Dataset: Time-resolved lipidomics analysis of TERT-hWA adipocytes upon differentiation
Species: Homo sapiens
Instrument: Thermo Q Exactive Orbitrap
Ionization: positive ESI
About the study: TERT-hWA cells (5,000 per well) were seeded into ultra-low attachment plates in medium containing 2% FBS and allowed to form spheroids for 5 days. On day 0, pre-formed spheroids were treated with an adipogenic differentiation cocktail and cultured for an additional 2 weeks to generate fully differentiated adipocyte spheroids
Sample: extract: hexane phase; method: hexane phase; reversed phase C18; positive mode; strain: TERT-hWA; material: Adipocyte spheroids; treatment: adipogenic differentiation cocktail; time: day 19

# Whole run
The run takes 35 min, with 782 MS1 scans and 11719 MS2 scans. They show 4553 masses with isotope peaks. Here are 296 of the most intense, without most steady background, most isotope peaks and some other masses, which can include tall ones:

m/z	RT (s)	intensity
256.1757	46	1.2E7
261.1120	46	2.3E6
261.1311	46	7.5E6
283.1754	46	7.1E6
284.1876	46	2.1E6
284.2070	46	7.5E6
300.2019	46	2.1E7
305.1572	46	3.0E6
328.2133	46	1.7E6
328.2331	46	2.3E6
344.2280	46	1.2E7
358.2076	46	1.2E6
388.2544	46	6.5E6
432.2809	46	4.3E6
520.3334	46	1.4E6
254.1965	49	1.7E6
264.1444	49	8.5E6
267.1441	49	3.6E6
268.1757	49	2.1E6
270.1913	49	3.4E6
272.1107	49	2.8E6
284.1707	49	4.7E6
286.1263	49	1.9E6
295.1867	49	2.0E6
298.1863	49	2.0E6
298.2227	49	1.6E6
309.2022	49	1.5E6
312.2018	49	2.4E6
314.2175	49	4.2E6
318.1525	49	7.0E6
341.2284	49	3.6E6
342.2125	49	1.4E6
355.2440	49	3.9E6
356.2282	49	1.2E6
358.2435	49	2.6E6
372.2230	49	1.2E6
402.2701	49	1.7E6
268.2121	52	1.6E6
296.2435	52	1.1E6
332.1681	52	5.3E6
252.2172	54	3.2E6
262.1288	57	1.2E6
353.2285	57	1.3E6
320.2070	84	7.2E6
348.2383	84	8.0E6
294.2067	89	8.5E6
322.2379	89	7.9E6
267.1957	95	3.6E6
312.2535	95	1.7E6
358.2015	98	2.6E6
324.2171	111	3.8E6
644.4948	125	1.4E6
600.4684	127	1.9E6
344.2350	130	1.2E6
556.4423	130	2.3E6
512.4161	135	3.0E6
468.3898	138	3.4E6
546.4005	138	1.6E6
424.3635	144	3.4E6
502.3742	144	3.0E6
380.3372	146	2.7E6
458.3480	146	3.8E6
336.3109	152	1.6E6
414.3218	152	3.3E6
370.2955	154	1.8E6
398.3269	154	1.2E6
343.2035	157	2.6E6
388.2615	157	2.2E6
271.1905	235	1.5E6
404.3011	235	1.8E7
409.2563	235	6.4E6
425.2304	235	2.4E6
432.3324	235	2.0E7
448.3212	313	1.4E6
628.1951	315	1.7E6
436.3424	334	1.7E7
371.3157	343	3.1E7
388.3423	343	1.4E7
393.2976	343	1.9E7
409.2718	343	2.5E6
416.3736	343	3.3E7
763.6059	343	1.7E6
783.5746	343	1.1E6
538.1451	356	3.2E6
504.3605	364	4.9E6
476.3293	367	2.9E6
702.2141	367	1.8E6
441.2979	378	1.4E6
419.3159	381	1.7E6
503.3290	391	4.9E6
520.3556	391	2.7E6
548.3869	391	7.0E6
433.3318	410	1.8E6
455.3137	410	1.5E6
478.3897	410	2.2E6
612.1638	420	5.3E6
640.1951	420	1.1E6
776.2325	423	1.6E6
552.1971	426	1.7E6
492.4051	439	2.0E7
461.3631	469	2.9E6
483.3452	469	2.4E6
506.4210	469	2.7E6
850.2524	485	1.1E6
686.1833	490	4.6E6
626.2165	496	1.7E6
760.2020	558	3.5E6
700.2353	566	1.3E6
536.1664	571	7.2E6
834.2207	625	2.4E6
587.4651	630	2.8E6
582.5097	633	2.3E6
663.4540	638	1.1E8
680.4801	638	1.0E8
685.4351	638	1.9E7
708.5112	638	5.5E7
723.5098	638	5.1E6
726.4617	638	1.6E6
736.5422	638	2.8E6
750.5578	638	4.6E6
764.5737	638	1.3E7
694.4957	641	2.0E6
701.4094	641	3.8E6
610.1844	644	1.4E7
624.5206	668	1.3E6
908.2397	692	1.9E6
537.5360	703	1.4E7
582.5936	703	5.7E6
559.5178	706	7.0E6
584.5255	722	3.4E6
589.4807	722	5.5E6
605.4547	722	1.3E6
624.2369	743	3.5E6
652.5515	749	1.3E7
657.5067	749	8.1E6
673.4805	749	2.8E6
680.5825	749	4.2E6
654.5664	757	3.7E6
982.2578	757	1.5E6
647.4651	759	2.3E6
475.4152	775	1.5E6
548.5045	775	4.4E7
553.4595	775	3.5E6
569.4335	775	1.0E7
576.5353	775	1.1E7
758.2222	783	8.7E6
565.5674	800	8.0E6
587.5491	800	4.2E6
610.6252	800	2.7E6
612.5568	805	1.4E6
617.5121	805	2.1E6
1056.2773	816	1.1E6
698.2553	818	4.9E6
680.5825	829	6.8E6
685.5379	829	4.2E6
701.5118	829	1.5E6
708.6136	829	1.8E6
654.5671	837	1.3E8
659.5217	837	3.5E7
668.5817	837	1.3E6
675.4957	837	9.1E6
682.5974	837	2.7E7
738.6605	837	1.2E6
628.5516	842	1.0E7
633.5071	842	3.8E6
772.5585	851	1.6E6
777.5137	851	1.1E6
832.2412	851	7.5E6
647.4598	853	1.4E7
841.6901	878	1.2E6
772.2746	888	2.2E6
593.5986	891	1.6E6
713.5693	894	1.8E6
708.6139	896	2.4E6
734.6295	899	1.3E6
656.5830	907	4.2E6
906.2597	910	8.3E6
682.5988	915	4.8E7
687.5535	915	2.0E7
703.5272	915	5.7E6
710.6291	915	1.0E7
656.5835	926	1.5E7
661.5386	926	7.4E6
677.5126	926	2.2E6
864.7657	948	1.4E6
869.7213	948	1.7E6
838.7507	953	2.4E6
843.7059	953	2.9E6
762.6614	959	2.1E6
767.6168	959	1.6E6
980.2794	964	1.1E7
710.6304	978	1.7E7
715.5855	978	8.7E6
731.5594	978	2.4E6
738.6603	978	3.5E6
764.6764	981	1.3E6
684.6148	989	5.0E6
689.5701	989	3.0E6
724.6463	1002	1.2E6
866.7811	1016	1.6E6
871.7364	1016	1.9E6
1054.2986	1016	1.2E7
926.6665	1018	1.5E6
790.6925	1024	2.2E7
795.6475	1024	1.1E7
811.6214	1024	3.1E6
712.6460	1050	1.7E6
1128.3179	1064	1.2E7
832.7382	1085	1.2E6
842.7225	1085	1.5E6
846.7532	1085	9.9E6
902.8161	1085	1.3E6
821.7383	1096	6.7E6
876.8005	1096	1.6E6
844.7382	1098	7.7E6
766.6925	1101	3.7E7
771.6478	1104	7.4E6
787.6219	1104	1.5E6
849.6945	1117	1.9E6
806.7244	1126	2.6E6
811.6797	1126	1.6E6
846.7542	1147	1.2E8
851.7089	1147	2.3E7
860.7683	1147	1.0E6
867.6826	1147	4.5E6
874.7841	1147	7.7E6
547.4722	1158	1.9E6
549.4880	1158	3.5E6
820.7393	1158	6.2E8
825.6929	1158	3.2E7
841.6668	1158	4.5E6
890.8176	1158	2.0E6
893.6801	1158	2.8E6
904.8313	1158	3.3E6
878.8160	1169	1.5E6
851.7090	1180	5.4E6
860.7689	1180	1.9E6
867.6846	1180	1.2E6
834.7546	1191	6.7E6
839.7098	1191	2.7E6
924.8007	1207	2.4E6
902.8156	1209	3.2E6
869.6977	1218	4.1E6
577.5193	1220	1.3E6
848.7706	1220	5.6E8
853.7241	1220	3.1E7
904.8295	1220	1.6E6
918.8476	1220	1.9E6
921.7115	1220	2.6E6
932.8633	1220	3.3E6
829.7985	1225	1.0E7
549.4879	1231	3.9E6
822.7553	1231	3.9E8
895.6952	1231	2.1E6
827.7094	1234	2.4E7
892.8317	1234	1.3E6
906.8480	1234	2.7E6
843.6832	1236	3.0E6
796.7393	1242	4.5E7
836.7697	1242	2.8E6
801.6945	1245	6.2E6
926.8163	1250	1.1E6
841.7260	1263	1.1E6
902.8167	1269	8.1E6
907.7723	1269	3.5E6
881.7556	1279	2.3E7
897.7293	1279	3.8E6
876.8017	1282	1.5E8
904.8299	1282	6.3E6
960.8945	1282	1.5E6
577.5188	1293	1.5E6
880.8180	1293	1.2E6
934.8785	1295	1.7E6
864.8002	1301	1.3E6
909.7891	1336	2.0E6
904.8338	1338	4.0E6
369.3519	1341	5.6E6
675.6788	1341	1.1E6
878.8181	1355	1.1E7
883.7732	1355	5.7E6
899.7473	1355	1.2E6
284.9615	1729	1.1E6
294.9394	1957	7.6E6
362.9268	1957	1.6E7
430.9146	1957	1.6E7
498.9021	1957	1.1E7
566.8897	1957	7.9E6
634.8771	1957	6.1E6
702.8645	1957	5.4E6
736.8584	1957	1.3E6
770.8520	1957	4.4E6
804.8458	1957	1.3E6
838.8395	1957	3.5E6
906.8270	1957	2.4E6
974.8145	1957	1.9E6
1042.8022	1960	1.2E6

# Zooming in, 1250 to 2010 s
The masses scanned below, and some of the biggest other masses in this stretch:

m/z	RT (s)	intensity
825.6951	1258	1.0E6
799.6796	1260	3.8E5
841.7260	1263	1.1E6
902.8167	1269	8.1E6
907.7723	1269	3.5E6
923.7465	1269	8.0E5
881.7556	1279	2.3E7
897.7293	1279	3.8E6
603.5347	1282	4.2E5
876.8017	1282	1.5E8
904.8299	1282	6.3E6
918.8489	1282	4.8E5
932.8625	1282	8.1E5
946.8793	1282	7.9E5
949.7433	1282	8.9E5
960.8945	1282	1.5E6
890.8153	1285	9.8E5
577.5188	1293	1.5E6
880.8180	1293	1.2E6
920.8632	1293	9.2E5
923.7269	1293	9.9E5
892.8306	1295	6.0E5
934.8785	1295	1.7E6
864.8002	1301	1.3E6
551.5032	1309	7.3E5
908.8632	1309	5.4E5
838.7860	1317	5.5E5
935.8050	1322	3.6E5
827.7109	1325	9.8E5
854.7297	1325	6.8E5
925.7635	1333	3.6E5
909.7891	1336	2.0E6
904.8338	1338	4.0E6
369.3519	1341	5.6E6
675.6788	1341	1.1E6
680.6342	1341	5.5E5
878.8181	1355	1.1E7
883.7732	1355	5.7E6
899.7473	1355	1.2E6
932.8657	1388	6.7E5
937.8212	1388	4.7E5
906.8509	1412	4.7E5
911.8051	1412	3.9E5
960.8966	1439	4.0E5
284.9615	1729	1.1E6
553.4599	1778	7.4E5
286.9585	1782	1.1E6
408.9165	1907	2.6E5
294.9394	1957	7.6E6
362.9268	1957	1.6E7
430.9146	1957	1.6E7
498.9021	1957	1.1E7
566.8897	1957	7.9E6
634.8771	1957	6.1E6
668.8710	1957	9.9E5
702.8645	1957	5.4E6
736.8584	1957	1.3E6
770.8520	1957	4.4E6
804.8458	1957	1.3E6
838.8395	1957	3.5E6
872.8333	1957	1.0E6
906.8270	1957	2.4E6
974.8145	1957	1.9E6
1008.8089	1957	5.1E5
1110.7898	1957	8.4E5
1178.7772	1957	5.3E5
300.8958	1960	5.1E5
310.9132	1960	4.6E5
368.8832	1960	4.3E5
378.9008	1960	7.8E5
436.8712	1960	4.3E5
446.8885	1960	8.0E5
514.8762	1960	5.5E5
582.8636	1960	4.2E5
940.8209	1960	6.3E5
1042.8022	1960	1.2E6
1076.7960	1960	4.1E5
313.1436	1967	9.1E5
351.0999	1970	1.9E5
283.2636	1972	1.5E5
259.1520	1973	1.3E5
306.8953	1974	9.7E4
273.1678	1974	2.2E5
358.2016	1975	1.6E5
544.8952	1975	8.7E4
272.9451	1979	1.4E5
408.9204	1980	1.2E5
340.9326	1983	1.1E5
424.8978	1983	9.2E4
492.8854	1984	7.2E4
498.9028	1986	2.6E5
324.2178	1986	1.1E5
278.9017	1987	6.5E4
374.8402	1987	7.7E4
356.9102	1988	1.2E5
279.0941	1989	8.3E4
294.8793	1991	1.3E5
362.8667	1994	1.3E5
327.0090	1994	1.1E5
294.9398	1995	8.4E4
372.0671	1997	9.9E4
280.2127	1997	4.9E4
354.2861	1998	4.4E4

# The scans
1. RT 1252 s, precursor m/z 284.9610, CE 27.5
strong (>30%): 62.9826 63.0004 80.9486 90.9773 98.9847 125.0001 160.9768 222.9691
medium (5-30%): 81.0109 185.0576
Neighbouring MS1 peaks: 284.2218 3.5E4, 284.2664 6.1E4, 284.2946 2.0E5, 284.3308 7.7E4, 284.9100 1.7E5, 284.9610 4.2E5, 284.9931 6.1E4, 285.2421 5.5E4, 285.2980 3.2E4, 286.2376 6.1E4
Best structure, with high confidence: Tris(2-chloroethyl) phosphate, O=P(OCCCl)(OCCCl)OCCCl (C6H12Cl3O4P, [M+H]+). The spectrum may be mixed.

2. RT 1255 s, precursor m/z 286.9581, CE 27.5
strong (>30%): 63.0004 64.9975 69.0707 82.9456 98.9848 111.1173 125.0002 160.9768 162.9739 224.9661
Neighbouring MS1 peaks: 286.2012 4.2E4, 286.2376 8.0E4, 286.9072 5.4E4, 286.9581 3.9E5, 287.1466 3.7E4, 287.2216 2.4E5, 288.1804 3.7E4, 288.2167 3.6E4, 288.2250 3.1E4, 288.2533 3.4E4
Ion formula C6H13Cl3O4P+; adduct and structure open. The selected precursor is its M+2 isotope peak.

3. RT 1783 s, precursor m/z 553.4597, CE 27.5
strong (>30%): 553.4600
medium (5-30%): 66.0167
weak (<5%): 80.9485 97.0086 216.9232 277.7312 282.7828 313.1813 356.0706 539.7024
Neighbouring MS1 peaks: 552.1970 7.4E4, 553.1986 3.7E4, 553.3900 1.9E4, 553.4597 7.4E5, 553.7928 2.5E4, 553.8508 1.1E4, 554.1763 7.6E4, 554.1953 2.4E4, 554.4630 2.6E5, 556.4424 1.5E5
Ion formula C35H62NaO3+; adduct and structure open. Another ion of the same compound would help confirm this.

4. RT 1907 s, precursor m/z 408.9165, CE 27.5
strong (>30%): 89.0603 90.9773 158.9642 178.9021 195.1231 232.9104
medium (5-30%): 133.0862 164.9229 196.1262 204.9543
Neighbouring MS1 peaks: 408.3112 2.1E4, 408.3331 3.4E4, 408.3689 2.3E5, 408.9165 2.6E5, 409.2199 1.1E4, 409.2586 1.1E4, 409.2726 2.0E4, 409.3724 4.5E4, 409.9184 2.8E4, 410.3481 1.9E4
Likely inorganic or metal-containing ion.

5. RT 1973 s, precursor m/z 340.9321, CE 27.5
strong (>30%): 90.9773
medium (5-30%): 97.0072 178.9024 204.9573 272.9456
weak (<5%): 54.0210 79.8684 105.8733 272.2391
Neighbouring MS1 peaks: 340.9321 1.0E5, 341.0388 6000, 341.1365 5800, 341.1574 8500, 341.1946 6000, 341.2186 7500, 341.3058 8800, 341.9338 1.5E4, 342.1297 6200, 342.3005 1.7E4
Likely inorganic or metal-containing ion.

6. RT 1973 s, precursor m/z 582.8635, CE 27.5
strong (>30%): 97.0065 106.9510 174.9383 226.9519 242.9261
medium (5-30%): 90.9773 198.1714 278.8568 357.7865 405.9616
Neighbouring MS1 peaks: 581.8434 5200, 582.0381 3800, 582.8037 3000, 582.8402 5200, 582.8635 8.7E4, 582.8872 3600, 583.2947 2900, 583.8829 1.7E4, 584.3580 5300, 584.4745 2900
Likely inorganic or metal-containing ion.

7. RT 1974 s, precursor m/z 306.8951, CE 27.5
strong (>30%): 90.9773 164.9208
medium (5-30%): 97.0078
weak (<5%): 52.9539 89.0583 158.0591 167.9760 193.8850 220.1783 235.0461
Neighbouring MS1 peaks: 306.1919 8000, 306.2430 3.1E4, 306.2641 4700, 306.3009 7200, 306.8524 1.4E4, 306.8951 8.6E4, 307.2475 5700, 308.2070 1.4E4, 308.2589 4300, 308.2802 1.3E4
Likely inorganic or metal-containing ion.

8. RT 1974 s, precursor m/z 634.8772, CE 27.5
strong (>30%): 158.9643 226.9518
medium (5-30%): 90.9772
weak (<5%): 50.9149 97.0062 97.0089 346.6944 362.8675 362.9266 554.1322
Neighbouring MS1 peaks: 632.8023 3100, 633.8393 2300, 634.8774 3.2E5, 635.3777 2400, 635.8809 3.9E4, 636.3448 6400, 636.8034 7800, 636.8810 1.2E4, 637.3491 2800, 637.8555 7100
Likely salt cluster ion.

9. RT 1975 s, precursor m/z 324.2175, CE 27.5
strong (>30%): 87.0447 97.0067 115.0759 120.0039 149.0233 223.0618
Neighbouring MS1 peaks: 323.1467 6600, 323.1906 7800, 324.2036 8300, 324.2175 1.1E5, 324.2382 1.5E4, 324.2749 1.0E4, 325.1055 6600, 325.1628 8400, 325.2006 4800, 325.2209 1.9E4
Best ion formula, uncertain: C18H30NO4+. This scan alone may not settle the call. Much of the strong signal is not assigned to this ion.

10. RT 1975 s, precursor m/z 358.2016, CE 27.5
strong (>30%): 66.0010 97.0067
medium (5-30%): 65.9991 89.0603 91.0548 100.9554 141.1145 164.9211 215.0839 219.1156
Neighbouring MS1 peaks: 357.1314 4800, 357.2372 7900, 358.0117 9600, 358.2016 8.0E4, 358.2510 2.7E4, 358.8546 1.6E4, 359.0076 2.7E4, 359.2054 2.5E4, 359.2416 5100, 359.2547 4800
Best ion formula, uncertain: C21H28NO4+. This scan alone may not settle the call. Much of the strong signal is not assigned to this ion.

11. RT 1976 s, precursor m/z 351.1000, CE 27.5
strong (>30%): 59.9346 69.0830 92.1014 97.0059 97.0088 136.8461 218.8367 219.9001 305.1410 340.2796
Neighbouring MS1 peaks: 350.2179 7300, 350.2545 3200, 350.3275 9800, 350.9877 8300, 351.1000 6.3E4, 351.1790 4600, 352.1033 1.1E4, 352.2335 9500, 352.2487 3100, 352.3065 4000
Ion formula C19H20KO4+; adduct and structure open. Another ion of the same compound would help confirm this. Much of the strong signal is not assigned to this ion.

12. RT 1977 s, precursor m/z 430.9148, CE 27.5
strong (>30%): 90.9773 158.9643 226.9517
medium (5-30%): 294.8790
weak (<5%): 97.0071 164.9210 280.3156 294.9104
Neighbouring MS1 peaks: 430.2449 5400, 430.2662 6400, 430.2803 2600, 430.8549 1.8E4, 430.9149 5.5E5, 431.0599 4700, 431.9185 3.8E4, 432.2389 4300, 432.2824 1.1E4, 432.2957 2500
Likely salt cluster ion.

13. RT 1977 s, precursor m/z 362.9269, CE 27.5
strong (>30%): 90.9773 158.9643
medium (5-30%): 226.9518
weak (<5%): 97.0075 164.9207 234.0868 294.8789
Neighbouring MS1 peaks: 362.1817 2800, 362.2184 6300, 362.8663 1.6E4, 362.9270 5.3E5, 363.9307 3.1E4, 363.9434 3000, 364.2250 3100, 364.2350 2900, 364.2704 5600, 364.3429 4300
Likely salt cluster ion.

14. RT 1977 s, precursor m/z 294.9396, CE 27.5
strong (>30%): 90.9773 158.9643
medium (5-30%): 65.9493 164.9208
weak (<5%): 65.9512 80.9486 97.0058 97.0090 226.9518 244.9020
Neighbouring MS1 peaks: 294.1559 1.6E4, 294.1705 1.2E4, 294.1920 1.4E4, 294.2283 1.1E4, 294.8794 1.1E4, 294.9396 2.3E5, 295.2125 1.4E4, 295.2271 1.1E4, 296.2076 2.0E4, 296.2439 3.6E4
Likely salt cluster ion.

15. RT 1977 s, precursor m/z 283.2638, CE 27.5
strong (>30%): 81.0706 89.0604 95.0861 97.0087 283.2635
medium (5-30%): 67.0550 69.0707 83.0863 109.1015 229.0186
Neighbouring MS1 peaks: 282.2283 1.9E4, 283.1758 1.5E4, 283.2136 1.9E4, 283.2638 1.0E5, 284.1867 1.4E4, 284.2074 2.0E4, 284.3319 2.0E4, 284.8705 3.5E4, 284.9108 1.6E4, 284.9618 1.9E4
Likely formula C18H34O2 ([M+H]+, ion C18H35O2+).
Fragment ions: 67.0550 C5H7+; 69.0707 C5H9+; 81.0706 C6H9+; 83.0863 C6H11+; 95.0861 C7H11+ loss of C11H24O2; 109.1015 C8H13+ loss of C10H22O2; 283.2635 precursor

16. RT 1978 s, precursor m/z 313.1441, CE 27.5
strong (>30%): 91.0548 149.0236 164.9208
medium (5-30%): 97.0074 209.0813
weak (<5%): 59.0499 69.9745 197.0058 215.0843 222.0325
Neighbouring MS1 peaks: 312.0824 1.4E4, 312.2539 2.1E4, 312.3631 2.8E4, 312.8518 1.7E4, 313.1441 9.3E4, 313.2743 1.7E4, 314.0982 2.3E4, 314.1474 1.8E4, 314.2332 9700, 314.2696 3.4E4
Likely Benzyl butyl phthalate, CCCCOC(=O)c1ccccc1C(=O)OCc1ccccc1 or a close isomer (C19H20O4, [M+H]+). This scan alone may not settle the call.
Fragment ions: 59.0499 C3H7O+; 91.0548 C7H7+; 149.0236 C8H5O3+ loss of C11H16O; 209.0813 C11H13O4+ loss of C8H8

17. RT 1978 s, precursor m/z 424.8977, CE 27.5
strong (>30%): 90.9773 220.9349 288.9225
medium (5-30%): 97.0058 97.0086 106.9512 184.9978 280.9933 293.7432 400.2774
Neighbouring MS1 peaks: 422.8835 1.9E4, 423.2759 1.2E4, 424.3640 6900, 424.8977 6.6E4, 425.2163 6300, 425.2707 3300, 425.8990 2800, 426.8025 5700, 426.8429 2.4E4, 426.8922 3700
Likely inorganic or metal-containing ion. This scan alone may not settle the call.

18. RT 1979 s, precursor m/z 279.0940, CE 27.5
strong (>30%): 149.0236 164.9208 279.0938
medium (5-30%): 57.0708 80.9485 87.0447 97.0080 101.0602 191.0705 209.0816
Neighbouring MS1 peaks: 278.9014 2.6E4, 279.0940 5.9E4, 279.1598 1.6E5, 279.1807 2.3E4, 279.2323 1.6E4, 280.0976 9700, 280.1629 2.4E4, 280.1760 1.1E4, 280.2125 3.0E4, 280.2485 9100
Best ion formula, uncertain: C18H16OP+. Much of the strong signal is not assigned to this ion. The spectrum may be mixed.

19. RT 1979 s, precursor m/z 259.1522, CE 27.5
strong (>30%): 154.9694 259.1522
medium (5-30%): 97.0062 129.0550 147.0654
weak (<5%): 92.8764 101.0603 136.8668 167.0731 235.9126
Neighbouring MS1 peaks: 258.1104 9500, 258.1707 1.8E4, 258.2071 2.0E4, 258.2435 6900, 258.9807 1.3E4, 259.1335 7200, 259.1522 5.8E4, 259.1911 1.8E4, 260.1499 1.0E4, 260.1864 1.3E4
Unassigned. The spectrum may be mixed.

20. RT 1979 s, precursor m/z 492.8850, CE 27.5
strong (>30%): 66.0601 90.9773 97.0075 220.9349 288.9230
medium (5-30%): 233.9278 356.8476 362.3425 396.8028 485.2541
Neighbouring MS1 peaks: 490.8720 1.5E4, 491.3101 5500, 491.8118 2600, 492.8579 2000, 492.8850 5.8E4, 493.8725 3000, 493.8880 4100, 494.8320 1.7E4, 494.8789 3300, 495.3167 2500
Likely inorganic or metal-containing ion.

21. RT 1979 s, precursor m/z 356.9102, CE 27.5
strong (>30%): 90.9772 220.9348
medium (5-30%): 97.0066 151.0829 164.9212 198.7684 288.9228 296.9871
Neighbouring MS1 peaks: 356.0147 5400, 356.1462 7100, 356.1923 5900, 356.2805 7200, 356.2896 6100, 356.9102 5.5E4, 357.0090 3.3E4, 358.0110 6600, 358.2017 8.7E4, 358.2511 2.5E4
Likely inorganic or metal-containing ion. This scan alone may not settle the call. The spectrum may be mixed.

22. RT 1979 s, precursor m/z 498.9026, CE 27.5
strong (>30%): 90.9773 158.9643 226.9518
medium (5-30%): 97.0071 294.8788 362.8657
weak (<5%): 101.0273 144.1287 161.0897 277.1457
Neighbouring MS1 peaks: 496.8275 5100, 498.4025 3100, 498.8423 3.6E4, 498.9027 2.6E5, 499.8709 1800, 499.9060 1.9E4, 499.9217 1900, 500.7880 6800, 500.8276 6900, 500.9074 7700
Likely salt cluster ion.

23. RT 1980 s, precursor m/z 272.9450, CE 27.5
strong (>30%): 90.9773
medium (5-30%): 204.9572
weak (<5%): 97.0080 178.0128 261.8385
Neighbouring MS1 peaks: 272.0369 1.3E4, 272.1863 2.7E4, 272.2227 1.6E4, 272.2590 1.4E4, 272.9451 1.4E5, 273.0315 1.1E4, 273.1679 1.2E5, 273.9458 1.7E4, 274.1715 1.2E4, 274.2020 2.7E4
Likely inorganic or metal-containing ion. This scan alone may not settle the call. The spectrum may be mixed.

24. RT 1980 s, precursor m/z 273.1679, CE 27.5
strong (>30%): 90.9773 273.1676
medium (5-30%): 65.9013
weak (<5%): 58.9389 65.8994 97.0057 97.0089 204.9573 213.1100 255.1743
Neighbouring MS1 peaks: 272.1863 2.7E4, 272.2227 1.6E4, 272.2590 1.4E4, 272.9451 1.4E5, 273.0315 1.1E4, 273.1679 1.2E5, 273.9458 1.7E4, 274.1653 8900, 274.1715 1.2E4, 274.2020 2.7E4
Likely inorganic or metal-containing ion. The spectrum may be mixed.

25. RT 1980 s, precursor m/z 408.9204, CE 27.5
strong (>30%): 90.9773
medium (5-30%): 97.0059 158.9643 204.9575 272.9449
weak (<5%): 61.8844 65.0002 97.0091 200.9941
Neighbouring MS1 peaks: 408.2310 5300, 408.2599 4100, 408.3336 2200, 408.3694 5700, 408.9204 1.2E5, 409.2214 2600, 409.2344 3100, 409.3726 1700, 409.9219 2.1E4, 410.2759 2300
Likely inorganic or metal-containing ion.

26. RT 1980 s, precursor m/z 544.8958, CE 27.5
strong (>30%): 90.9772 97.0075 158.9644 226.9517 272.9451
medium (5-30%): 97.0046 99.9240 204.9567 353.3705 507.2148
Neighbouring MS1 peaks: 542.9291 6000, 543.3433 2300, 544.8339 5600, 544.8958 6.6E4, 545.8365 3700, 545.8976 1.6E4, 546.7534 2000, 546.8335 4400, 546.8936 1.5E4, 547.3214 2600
Likely inorganic or metal-containing ion.

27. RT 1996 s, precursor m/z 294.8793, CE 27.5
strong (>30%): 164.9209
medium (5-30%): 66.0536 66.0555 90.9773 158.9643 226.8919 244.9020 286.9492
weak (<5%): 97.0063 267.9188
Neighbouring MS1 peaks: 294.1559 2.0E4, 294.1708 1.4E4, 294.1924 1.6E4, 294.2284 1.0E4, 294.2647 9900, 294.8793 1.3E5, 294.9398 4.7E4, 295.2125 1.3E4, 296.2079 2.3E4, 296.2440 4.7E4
Likely inorganic or metal-containing ion.

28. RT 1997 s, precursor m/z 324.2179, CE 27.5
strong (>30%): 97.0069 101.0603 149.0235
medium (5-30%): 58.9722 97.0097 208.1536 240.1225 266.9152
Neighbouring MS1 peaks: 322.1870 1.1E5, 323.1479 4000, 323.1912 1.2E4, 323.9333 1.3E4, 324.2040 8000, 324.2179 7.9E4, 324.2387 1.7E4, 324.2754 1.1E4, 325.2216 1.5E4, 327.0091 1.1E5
Ion formula C18H30NO4+; adduct and structure open. This scan alone may not settle the call. Much of the strong signal is not assigned to this ion.

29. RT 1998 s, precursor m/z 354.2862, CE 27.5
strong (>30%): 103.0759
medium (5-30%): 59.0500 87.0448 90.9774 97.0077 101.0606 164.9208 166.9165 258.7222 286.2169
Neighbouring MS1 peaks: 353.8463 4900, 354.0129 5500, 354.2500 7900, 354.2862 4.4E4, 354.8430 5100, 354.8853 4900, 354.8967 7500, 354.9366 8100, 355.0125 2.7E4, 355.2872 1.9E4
Low-mass fragments fit 103.0759 C5H11O2+, 101.0606 C5H9O2+, 87.0448 C4H7O2+, 59.0500 C3H7O+.

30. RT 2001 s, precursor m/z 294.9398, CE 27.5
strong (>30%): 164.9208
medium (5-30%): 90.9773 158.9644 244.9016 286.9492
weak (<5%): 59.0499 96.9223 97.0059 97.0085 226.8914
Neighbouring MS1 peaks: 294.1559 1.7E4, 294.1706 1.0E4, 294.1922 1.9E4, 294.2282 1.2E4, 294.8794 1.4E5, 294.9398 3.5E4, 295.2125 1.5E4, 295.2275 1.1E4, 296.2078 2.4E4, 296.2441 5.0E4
Likely salt cluster ion. This scan alone may not settle the call. The spectrum may be mixed.

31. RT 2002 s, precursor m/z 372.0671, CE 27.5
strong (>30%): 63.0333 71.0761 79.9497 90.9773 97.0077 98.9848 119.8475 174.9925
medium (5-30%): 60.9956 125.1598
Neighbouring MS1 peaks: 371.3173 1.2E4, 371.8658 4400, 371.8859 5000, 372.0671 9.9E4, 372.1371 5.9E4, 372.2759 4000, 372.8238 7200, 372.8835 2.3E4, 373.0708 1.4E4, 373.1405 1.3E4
Likely inorganic or metal-containing ion. This scan alone may not settle the call.

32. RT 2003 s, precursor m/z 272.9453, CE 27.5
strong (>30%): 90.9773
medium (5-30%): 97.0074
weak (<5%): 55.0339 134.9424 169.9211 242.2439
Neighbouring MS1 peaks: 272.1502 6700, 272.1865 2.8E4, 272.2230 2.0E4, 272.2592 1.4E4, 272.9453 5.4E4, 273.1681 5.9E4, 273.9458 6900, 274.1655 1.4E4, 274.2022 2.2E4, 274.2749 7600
Likely inorganic or metal-containing ion. The spectrum may be mixed.

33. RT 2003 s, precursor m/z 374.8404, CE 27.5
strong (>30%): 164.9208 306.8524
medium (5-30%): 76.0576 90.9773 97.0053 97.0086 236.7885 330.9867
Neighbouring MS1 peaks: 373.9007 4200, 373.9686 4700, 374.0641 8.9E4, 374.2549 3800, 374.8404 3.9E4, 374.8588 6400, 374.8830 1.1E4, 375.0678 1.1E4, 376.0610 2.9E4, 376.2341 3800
Likely inorganic or metal-containing ion.

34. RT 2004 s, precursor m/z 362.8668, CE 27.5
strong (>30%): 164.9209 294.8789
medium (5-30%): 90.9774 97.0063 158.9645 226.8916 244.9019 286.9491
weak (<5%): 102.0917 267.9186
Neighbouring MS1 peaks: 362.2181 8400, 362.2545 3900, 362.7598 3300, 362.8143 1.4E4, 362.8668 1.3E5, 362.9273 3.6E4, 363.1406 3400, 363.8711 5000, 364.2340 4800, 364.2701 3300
Likely inorganic or metal-containing ion.

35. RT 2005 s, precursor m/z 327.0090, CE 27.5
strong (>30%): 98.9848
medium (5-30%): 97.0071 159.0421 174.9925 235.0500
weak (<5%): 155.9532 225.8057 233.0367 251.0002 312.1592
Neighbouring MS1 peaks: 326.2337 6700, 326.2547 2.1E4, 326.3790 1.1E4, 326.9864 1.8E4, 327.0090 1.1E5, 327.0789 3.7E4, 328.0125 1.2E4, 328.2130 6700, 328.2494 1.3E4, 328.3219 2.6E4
Best ion formula, uncertain: C9H19Cl3O4P+.

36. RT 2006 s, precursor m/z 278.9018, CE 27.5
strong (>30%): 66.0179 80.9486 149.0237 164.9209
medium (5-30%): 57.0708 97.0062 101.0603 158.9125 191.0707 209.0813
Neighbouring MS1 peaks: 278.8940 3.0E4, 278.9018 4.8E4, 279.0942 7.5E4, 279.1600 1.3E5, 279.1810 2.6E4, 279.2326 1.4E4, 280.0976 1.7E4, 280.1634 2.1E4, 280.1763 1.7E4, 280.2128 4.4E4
No confident match or formula. The spectrum may be mixed.

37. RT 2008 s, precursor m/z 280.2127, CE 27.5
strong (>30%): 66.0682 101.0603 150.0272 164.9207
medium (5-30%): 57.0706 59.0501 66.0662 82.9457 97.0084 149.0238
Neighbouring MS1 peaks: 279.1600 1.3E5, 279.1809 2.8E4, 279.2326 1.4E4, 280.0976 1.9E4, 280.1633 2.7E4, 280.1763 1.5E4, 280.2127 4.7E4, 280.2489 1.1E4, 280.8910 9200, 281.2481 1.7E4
Low-mass fragments fit 57.0706 C4H9+. The spectrum may be mixed.

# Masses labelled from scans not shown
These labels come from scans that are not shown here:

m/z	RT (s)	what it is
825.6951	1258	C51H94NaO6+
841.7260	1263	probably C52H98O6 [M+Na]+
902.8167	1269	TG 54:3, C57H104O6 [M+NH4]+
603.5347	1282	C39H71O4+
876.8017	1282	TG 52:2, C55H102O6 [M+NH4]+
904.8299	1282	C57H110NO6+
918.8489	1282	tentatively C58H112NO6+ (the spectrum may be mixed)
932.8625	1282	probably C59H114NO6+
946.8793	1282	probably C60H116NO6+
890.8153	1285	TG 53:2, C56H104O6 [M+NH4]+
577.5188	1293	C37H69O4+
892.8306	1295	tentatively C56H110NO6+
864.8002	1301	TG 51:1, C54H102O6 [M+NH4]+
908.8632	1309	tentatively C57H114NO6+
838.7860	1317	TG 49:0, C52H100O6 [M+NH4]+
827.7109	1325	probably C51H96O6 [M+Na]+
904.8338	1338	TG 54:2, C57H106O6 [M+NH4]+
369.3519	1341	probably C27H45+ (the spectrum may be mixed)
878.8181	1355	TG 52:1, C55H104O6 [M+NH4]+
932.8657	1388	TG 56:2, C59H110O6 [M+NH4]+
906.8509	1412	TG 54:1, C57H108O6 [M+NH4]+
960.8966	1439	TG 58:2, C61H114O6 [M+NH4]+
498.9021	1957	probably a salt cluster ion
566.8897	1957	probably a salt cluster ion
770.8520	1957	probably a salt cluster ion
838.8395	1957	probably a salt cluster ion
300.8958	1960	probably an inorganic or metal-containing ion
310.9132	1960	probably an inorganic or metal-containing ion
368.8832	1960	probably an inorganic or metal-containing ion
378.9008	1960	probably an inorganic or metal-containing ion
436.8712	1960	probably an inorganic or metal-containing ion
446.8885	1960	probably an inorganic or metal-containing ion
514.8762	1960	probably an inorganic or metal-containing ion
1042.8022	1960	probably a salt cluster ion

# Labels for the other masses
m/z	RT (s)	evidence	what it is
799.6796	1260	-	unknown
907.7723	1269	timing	probably [M+Na]+ of the molecule that gives 902.8167 (TG 54:3)
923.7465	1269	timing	probably [M+K]+ of the molecule that gives 902.8167 (TG 54:3)
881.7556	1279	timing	probably [M+Na]+ of the molecule that gives 876.8017 (TG 52:2)
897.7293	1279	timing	probably [M+K]+ of the molecule that gives 876.8017 (TG 52:2)
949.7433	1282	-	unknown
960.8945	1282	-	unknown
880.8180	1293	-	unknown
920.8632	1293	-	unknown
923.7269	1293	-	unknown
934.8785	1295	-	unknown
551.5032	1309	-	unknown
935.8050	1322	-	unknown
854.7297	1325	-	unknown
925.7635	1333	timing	probably [M+K]+ of the molecule that gives 904.8338 (TG 54:2)
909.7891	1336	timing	probably [M+Na]+ of the molecule that gives 904.8338 (TG 54:2)
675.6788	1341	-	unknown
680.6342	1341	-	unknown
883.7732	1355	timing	probably [M+Na]+ of the molecule that gives 878.8181 (TG 52:1)
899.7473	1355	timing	probably [M+K]+ of the molecule that gives 878.8181 (TG 52:1)
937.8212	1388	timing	probably [M+Na]+ of the molecule that gives 932.8657 (TG 56:2)
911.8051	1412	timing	probably [M+Na]+ of the molecule that gives 906.8509 (TG 54:1)
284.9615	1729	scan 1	likely Tris(2-chloroethyl) phosphate, C6H12Cl3O4P [M+H]+ (the spectrum may be mixed), usually a lab contaminant
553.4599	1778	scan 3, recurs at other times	probably C35H62NaO3+ (perhaps background, or a peak's tail)
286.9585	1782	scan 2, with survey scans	probably an isotope peak of 284.9615
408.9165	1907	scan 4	probably an inorganic or metal-containing ion
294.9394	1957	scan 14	probably a salt cluster ion
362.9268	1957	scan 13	probably a salt cluster ion
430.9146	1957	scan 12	probably a salt cluster ion
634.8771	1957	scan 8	probably a salt cluster ion
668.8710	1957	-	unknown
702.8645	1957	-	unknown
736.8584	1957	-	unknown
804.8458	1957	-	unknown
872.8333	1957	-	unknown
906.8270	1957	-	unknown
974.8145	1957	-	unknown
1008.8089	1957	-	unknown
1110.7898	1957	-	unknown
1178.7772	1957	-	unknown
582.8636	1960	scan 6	probably an inorganic or metal-containing ion
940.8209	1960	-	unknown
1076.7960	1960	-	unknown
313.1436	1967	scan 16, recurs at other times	likely Benzyl butyl phthalate or an isomer, C19H20O4 [M+H]+, usually a lab contaminant (perhaps background, or a peak's tail)
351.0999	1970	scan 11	probably C19H20KO4+ (the spectrum may be mixed)
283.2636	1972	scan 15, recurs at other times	probably C18H34O2 [M+H]+ (perhaps background, or a peak's tail)
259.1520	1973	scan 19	unknown
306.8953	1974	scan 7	probably an inorganic or metal-containing ion
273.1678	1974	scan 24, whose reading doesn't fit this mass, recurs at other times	unknown (perhaps background, or a peak's tail)
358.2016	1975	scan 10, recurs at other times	tentatively C21H28NO4+ (the spectrum may be mixed) (perhaps background, or a peak's tail)
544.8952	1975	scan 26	probably an inorganic or metal-containing ion
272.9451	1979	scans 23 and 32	probably an inorganic or metal-containing ion
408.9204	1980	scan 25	probably an inorganic or metal-containing ion
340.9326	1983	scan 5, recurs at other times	probably an inorganic or metal-containing ion (perhaps background, or a peak's tail)
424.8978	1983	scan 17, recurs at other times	probably an inorganic or metal-containing ion (perhaps background, or a peak's tail)
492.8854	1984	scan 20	probably an inorganic or metal-containing ion
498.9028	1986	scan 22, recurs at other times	probably a salt cluster ion (perhaps background, or a peak's tail)
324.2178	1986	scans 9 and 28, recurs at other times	tentatively C18H30NO4+ (the spectrum may be mixed) (perhaps background, or a peak's tail)
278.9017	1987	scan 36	unknown
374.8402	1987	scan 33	probably an inorganic or metal-containing ion
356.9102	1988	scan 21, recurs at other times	probably an inorganic or metal-containing ion (perhaps background, or a peak's tail)
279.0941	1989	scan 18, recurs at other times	tentatively C18H16OP+ (the spectrum may be mixed) (perhaps background, or a peak's tail)
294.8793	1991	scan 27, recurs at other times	probably an inorganic or metal-containing ion (perhaps background, or a peak's tail)
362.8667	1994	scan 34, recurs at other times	probably an inorganic or metal-containing ion (perhaps background, or a peak's tail)
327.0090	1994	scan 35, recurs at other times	tentatively C9H19Cl3O4P+ (perhaps background, or a peak's tail)
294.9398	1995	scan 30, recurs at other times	probably a salt cluster ion (perhaps background, or a peak's tail)
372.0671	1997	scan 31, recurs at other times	probably an inorganic or metal-containing ion (perhaps background, or a peak's tail)
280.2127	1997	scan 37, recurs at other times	unknown (perhaps background, or a peak's tail)
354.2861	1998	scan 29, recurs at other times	unknown (perhaps background, or a peak's tail)

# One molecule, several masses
- At 1269 s, 3 masses probably come from one molecule, TG 54:3 (C57H104O6): 902.8167 [M+NH4]+, 907.7723 [M+Na]+ and 923.7465 [M+K]+.
- At 1282 s, 3 masses probably come from one molecule, TG 52:2 (C55H102O6): 876.8017 [M+NH4]+, 881.7556 [M+Na]+ and 897.7293 [M+K]+.
- At 1338 s, 3 masses probably come from one molecule, TG 54:2 (C57H106O6): 904.8338 [M+NH4]+, 909.7891 [M+Na]+ and 925.7635 [M+K]+.
- At 1355 s, 3 masses probably come from one molecule, TG 52:1 (C55H104O6): 878.8181 [M+NH4]+, 883.7732 [M+Na]+ and 899.7473 [M+K]+.
- At 1388 s, 2 masses probably come from one molecule, TG 56:2 (C59H110O6): 932.8657 [M+NH4]+ and 937.8212 [M+Na]+.
- At 1412 s, 2 masses probably come from one molecule, TG 54:1 (C57H108O6): 906.8509 [M+NH4]+ and 911.8051 [M+Na]+.